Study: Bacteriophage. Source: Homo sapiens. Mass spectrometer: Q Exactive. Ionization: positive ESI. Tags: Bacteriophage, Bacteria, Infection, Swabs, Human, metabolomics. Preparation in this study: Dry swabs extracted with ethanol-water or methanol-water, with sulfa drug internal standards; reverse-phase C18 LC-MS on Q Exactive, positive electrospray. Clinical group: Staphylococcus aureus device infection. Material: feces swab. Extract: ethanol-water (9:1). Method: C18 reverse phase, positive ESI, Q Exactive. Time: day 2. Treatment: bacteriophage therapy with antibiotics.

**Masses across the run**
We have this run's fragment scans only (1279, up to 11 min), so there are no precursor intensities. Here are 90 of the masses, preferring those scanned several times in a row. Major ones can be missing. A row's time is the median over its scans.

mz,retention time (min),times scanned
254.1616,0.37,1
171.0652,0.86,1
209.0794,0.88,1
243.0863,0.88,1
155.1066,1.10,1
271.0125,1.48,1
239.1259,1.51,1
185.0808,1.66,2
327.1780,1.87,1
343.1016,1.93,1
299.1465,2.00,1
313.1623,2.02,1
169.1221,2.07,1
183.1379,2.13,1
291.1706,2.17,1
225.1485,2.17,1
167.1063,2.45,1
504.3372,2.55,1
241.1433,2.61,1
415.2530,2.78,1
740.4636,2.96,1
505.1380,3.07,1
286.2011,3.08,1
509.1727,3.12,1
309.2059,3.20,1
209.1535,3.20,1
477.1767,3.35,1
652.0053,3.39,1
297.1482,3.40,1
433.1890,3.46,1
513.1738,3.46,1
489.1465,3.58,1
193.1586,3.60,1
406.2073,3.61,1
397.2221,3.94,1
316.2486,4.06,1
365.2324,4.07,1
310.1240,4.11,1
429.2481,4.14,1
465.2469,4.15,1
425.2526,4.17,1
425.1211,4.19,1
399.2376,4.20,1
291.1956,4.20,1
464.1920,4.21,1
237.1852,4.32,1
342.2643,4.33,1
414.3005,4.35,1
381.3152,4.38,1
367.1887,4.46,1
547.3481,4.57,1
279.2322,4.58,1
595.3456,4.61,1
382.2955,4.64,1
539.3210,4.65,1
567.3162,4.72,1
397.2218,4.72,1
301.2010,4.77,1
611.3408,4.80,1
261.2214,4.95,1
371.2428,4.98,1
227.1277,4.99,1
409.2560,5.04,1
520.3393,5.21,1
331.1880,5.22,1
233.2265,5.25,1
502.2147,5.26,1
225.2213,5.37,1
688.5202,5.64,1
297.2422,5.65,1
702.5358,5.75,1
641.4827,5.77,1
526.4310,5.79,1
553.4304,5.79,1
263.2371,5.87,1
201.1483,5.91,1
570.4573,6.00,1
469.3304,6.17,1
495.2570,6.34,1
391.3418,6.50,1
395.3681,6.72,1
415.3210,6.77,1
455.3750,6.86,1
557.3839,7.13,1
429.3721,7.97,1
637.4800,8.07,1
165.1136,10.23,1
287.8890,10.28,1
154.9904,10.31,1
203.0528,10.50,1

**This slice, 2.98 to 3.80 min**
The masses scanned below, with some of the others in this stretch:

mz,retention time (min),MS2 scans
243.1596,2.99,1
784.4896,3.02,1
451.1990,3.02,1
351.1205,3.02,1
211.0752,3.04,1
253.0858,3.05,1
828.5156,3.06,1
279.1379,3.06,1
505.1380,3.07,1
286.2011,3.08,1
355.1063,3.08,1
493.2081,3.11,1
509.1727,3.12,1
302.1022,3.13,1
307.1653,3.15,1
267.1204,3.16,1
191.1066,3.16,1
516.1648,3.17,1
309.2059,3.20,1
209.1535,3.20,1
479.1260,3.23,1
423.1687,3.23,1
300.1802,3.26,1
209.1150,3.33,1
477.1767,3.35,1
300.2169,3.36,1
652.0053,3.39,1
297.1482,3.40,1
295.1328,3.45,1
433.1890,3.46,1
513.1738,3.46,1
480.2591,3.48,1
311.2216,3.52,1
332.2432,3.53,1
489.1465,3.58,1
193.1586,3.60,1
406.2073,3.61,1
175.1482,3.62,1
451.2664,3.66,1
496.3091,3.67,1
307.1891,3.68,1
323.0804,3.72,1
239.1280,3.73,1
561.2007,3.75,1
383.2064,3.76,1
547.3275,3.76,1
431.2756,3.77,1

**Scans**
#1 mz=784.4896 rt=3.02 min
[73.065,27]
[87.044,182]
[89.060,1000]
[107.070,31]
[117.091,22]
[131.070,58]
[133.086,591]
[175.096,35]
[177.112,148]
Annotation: [M+NH4]+ of C34H70O18, probably HO-PEG17-OH, OCCOCCOCCOCCOCCOCCOCCOCCOCCOCCOCCOCCOCCOCCOCCOCCOCCO. Confidence 0.87.
Structure candidates for C34H70O18 [M+NH4]+, most likely first: 87% HO-PEG17-OH, OCCOCCOCCOCCOCCOCCOCCOCCOCCOCCOCCOCCOCCOCCOCCOCCOCCO | 13% not listed
Annotated peaks: 87.044 C4H7O2+ | 89.060 C4H9O2+ (*CCOCCO) | 131.070 C6H11O3+ | 133.086 C6H13O3+ (*CCOCCOCCO) | 177.112 C8H17O4+ (*CCOCCOCCOCCO)

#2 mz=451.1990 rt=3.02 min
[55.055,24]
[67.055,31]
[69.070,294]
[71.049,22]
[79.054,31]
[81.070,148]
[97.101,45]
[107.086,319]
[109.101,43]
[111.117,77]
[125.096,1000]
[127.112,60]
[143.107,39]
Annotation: Small ions: 127.112 C8H15O+, 125.096 C8H13O+, 111.117 C8H15+, 107.086 C8H11+, 81.070 C6H9+, 69.070 C5H9+. Ranked ion formulas (unconfirmed): C27H28N2NaO3+, score 0.14.

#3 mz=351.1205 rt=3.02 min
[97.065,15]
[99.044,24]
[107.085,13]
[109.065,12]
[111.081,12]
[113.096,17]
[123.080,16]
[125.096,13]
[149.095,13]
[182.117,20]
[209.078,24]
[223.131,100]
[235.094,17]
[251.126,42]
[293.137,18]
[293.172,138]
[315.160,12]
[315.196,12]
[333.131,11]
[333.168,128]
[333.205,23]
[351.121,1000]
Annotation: Small ions: 125.096 C8H13O+, 123.080 C8H11O+, 113.096 C7H13O+, 111.081 C7H11O+, 109.065 C7H9O+, 107.085 C8H11+, 99.044 C5H7O2+, 97.065 C6H9O+.

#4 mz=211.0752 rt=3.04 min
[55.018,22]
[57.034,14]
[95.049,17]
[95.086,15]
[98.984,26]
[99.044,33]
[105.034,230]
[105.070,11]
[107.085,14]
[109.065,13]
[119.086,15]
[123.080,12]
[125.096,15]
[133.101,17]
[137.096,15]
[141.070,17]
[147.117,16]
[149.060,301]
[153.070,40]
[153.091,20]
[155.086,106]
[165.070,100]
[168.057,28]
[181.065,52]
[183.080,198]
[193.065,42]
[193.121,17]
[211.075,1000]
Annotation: Composition C14H11O2+; not identified further. Possibly formed in the source. Confidence 1.00.
Annotated peaks: 55.018 C3H3O+ (C11H8O lost) | 57.034 C3H5O+ (C11H6O lost) | 95.049 C6H7O+ (C8H4O lost) | 105.034 C7H5O+ (C7H6O lost) | 141.070 C11H9+ (C3H2O2 lost) | 153.070 C12H9+ (C2H2O2 lost) | 155.086 C12H11+ (C2O2 lost) | 165.070 C13H9+ (CH2O2 lost) | 181.065 C13H9O+ (CH2O lost) | 183.080 C13H11O+ (CO lost) | 193.065 C14H9O+ (H2O lost) | 211.075 C14H11O2+ precursor

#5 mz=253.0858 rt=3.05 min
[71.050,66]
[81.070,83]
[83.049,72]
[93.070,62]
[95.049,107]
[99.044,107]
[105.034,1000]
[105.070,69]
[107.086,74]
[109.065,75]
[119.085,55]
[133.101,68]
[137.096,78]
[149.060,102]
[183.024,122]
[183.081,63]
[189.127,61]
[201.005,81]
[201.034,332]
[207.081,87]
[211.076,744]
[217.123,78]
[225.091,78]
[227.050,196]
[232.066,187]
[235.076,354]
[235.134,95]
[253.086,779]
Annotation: Composition C16H13O3+; not identified further. Confidence 0.99.
Annotated peaks: 71.050 C4H7O+ (C12H6O2 lost) | 83.049 C5H7O+ (C11H6O2 lost) | 95.049 C6H7O+ (C10H6O2 lost) | 99.044 C5H7O2+ (C11H6O lost) | 105.034 C7H5O+ (C9H8O2 lost) | 105.070 C8H9+ (C8H4O3 lost) | 149.060 C9H9O2+ (C7H4O lost) | 183.081 C13H11O+ (C3H2O2 lost) | 207.081 C15H11O+ (CH2O2 lost) | 211.076 C14H11O2+ (C2H2O lost) | 225.091 C15H13O2+ (CO lost) | 235.076 C16H11O2+ (H2O lost) | 253.086 C16H13O3+ precursor

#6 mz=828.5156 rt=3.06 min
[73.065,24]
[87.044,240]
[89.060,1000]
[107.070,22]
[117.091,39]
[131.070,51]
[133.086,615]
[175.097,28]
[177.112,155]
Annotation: [M+NH4]+ of C36H74O19, probably OCCOCCOCCOCCOCCOCCOCCOCCOCCOCCOCCOCCOCCOCCOCCOCCOCCOCCO. Confidence 0.70. Class: Organooxygen compounds.
Structure candidates for C36H74O19 [M+NH4]+, most likely first: 70% OCCOCCOCCOCCOCCOCCOCCOCCOCCOCCOCCOCCOCCOCCOCCOCCOCCOCCO | 30% not listed
Annotated peaks: 87.044 C4H7O2+ | 89.060 C4H9O2+ (*CCOCCO) | 131.070 C6H11O3+ | 133.086 C6H13O3+ (*CCOCCOCCO) | 177.112 C8H17O4+ (*CCOCCOCCOCCO)

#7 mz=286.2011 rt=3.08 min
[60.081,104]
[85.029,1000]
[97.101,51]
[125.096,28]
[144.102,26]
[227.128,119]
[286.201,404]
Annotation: Composition C15H28NO4+; not identified further. Confidence 1.00. Class: Fatty Acyls.
Annotated peaks: 60.081 C3H10N+ | 85.029 C4H5O2+ | 97.101 C7H13+ (C8H15NO4 lost) | 227.128 C12H19O4+ (C3H9N lost) | 286.201 C15H28NO4+ precursor

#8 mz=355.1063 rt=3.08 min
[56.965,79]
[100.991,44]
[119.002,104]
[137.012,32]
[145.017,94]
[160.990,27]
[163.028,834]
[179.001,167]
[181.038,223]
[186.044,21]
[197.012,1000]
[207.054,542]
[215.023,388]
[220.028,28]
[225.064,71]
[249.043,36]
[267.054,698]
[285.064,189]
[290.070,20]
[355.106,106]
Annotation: Likely metal adduct ion. Confidence 0.88.

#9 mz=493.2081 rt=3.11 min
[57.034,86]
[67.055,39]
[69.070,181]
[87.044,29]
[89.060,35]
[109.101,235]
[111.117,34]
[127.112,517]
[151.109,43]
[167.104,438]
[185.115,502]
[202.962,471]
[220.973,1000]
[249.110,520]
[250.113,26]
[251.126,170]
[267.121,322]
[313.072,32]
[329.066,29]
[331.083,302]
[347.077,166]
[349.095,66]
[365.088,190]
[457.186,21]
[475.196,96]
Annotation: Ion C20H38NaO10S+, likely [M+Na]+ of C20H38O10S; structure open. Confidence 0.72.
Annotated peaks: 57.034 C3H5O+ | 69.070 C5H9+ | 109.101 C8H13+ | 127.112 C8H15O+ | 151.109 C8H16NaO+ | 167.104 C8H16NaO2+ | 185.115 C8H18NaO3+ | 202.962 C4H4NaO6S+ | 220.973 C4H6NaO7S+ | 251.126 C12H20NaO4+ | 331.083 C12H20NaO7S+ (C8H18O3 lost) | 347.077 C12H20NaO8S+ (C8H18O2 lost) | 365.088 C12H22NaO9S+ (C8H16O lost) | 475.196 C20H36NaO9S+ (H2O lost)

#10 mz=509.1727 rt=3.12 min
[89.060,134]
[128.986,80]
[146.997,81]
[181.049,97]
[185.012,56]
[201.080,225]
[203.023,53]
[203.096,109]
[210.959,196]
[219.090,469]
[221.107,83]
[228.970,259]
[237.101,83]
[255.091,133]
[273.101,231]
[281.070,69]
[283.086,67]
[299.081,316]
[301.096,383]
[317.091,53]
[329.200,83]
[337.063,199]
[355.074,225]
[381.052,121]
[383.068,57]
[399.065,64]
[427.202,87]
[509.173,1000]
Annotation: Likely metal adduct ion. Confidence 0.55.

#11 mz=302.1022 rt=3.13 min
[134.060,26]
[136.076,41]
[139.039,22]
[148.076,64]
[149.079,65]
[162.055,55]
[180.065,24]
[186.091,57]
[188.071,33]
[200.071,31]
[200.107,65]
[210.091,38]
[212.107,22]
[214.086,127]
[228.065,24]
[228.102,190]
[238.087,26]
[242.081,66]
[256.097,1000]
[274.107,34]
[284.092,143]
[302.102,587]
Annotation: Composition C16H16NO5+; not identified further. Confidence 0.99.
Annotated peaks: 136.076 C8H10NO+ (C8H6O4 lost) | 148.076 C9H10NO+ (C7H6O4 lost) | 162.055 C9H8NO2+ (C7H8O3 lost) | 186.091 C12H12NO+ (C4H4O4 lost) | 200.107 C13H14NO+ (C3H2O4 lost) | 214.086 C13H12NO2+ (C3H4O3 lost) | 228.102 C14H14NO2+ (C2H2O3 lost) | 242.081 C14H12NO3+ (C2H4O2 lost) | 256.097 C15H14NO3+ (CH2O2 lost) | 284.092 C16H14NO4+ (H2O lost) | 302.102 C16H16NO5+ precursor

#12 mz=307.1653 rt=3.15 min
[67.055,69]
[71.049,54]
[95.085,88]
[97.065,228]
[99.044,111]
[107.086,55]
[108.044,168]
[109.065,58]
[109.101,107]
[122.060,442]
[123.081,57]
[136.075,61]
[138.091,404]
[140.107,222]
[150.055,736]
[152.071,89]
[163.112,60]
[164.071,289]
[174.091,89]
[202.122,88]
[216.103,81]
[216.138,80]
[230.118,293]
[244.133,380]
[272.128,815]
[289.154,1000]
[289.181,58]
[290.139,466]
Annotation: Composition C16H23N2O4+; not identified further. Confidence 0.98.
Annotated peaks: 67.055 C5H7+ | 71.049 C4H7O+ | 95.085 C7H11+ | 97.065 C6H9O+ | 99.044 C5H7O2+ | 107.086 C8H11+ | 108.044 C6H6NO+ (C10H17NO3 lost) | 109.065 C7H9O+ (C9H14N2O3 lost) | 109.101 C8H13+ (C8H10N2O4 lost) | 122.060 C7H8NO+ (C9H15NO3 lost) | 123.081 C8H11O+ (C8H12N2O3 lost) | 136.075 C8H10NO+ (C8H13NO3 lost) | 138.091 C8H12NO+ (C8H11NO3 lost) | 140.107 C8H14NO+ (C8H9NO3 lost) | 150.055 C8H8NO2+ (C8H15NO2 lost) | 152.071 C8H10NO2+ (C8H13NO2 lost) | 163.112 C11H15O+ (C5H8N2O3 lost) | 164.071 C9H10NO2+ (C7H13NO2 lost) | 174.091 C11H12NO+ (C5H11NO3 lost) | 202.122 C13H16NO+ (C3H7NO3 lost) | 216.103 C13H14NO2+ (C3H9NO2 lost) | 216.138 C14H18NO+ (C2H5NO3 lost) | 230.118 C14H16NO2+ (C2H7NO2 lost) | 244.133 C15H18NO2+ (CH5NO2 lost) | 272.128 C16H18NO3+ (H2O + NH3 lost) | 289.154 C16H21N2O3+ (H2O lost) | 290.139 C16H20NO4+ (NH3 lost)

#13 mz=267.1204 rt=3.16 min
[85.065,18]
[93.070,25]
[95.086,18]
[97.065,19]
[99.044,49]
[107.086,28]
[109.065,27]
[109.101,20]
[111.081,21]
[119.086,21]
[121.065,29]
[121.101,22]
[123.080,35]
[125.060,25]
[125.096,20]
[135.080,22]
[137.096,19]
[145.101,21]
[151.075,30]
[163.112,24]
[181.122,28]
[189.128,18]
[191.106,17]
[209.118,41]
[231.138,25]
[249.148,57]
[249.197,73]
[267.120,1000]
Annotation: Ion C12H20NaO5+, likely [M+Na]+ of C12H20O5; structure open. Confidence 0.74.
Annotated peaks: 85.065 C5H9O+ (C7H11NaO4 lost) | 93.070 C7H9+ (C5H11NaO5 lost) | 95.086 C7H11+ (C5H9NaO5 lost) | 97.065 C6H9O+ (C6H11NaO4 lost) | 99.044 C5H7O2+ (C7H13NaO3 lost) | 107.086 C8H11+ (C4H9NaO5 lost) | 109.065 C7H9O+ (C5H11NaO4 lost) | 109.101 C8H13+ (C4H7NaO5 lost) | 111.081 C7H11O+ (C5H9NaO4 lost) | 119.086 C9H11+ | 121.065 C8H9O+ | 121.101 C9H13+ (C3H7NaO5 lost) | 123.080 C8H11O+ (C4H9NaO4 lost) | 125.060 C7H9O2+ (C5H11NaO3 lost) | 125.096 C8H13O+ (C4H7NaO4 lost) | 135.080 C9H11O+ | 137.096 C9H13O+ (C3H7NaO4 lost) | 145.101 C11H13+ | 151.075 C9H11O2+ | 163.112 C11H15O+ | 181.122 C11H17O2+ (CH3NaO3 lost) | 191.106 C12H15O2+ | 209.118 C12H17O3+ | 267.120 C12H20NaO5+ precursor

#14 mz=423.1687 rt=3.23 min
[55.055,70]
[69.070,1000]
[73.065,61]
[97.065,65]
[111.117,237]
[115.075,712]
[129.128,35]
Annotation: Ranked ion formulas (unconfirmed): C18H31O9S+, score 0.90. Under C18H31O9S+: peaks explained: 115.075 C6H11O2+, 111.117 C8H15+, 97.065 C6H9O+, 73.065 C4H9O+, 69.070 C5H9+, 55.055 C4H7+.

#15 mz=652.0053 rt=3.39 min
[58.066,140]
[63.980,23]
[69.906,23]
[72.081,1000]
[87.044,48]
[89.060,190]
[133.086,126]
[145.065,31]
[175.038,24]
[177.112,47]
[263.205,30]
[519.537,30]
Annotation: Small ions: 133.086 C6H13O3+, 89.060 C4H9O2+, 72.081 C4H10N+, 58.066 C3H8N+.

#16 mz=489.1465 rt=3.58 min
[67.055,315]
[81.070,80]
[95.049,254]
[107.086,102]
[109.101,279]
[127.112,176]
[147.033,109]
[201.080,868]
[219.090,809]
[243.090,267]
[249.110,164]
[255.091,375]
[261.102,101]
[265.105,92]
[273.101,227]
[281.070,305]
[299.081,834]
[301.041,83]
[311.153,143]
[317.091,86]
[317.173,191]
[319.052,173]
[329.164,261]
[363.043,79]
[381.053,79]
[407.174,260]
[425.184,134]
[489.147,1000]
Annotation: Small ions: 127.112 C8H15O+, 109.101 C8H13+, 107.086 C8H11+, 95.049 C6H7O+, 81.070 C6H9+, 67.055 C5H7+.

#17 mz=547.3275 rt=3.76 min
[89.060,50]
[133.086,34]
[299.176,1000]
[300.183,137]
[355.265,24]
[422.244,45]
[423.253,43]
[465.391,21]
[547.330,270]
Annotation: Ion C32H43N4O4+, likely [M+H]+ of C32H42N4O4; structure open. A better scan would help confirm this. Confidence 0.75.
Annotated peaks: 299.176 C18H23N2O2+ | 300.183 C18H24N2O2+• | 422.244 C25H32N3O3+ (C7H11NO lost) | 423.253 C27H35O4+ (C5H8N4 lost) | 547.330 C32H43N4O4+ precursor

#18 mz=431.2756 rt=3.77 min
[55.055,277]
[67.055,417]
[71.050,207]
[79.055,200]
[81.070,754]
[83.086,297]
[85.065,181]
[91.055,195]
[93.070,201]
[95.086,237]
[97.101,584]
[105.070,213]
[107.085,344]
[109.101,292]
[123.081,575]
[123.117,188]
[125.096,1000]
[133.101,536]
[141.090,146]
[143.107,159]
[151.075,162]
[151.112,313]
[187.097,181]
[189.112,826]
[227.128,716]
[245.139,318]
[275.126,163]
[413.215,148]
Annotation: Ranked ion formulas (unconfirmed): C21H39N2O7+, score 0.65. Under C21H39N2O7+: fragments: 245.139 C12H21O5+, 227.128 C12H19O4+, 189.112 C9H17O4+, 187.097 C9H15O4+, 151.112 C10H15O+, 151.075 C9H11O2+, 143.107 C8H15O2+, 141.090 C8H13O2+, 133.101 C10H13+, 125.096 C8H13O+, 123.117 C9H15+, 123.081 C8H11O+, 109.101 C8H13+, 107.085 C8H11+, 105.070 C8H9+, 97.101 C7H13+, 95.086 C7H11+, 93.070 C7H9+, 91.055 C7H7+, 85.065 C5H9O+, 83.086 C6H11+, 81.070 C6H9+, 79.055 C6H7+, 71.050 C4H7O+, 67.055 C5H7+, 55.055 C4H7+.

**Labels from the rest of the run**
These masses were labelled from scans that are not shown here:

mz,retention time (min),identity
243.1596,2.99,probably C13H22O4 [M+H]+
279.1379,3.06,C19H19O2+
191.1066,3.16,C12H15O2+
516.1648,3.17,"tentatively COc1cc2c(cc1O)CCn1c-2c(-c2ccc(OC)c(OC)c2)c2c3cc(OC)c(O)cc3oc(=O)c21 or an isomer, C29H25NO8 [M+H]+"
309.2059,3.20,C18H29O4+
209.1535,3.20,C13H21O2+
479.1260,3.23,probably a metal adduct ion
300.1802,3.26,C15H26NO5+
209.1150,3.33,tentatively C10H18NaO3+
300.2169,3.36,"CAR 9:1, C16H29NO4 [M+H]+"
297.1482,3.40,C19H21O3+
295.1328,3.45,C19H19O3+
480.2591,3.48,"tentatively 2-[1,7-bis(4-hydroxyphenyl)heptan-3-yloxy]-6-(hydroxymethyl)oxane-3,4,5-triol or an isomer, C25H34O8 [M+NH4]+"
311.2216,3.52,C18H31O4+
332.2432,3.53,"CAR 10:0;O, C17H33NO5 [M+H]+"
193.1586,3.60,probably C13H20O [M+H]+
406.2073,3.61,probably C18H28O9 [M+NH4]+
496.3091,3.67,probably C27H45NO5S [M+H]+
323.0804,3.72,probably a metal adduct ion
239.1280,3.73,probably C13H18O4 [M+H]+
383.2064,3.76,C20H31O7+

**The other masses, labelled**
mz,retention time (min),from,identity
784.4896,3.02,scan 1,"likely HO-PEG17-OH, C34H70O18 [M+NH4]+, usually a lab contaminant"
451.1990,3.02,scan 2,unknown
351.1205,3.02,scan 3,unknown
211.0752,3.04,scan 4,C14H11O2+
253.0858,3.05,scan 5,C16H13O3+
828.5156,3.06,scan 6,"likely OCCOCCOCCOCCOCCOCCOCCOCCOCCOCCOCCOCCOCCOCCOCCOCCOCCOCCO, C36H74O19 [M+NH4]+, usually a lab contaminant"
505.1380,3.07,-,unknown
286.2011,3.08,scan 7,C15H28NO4+
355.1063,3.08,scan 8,probably a metal adduct ion
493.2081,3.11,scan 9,probably C20H38O10S [M+Na]+
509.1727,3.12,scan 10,probably a metal adduct ion
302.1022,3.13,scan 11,C16H16NO5+
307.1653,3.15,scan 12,C16H23N2O4+
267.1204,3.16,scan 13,probably C12H20O5 [M+Na]+
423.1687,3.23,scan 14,unknown
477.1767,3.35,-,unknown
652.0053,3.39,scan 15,unknown
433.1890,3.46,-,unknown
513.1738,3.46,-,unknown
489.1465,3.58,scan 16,unknown
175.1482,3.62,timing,probably [M+H-H2O]+ of the molecule that gives 193.1586 (C13H20O)
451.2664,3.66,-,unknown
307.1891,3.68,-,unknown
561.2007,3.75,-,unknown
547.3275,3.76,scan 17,probably C32H42N4O4 [M+H]+
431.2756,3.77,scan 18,unknown

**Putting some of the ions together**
- At 3.60 min, 2 masses probably come from one molecule, C13H20O: 193.1586 [M+H]+ and 175.1482 [M+H-H2O]+.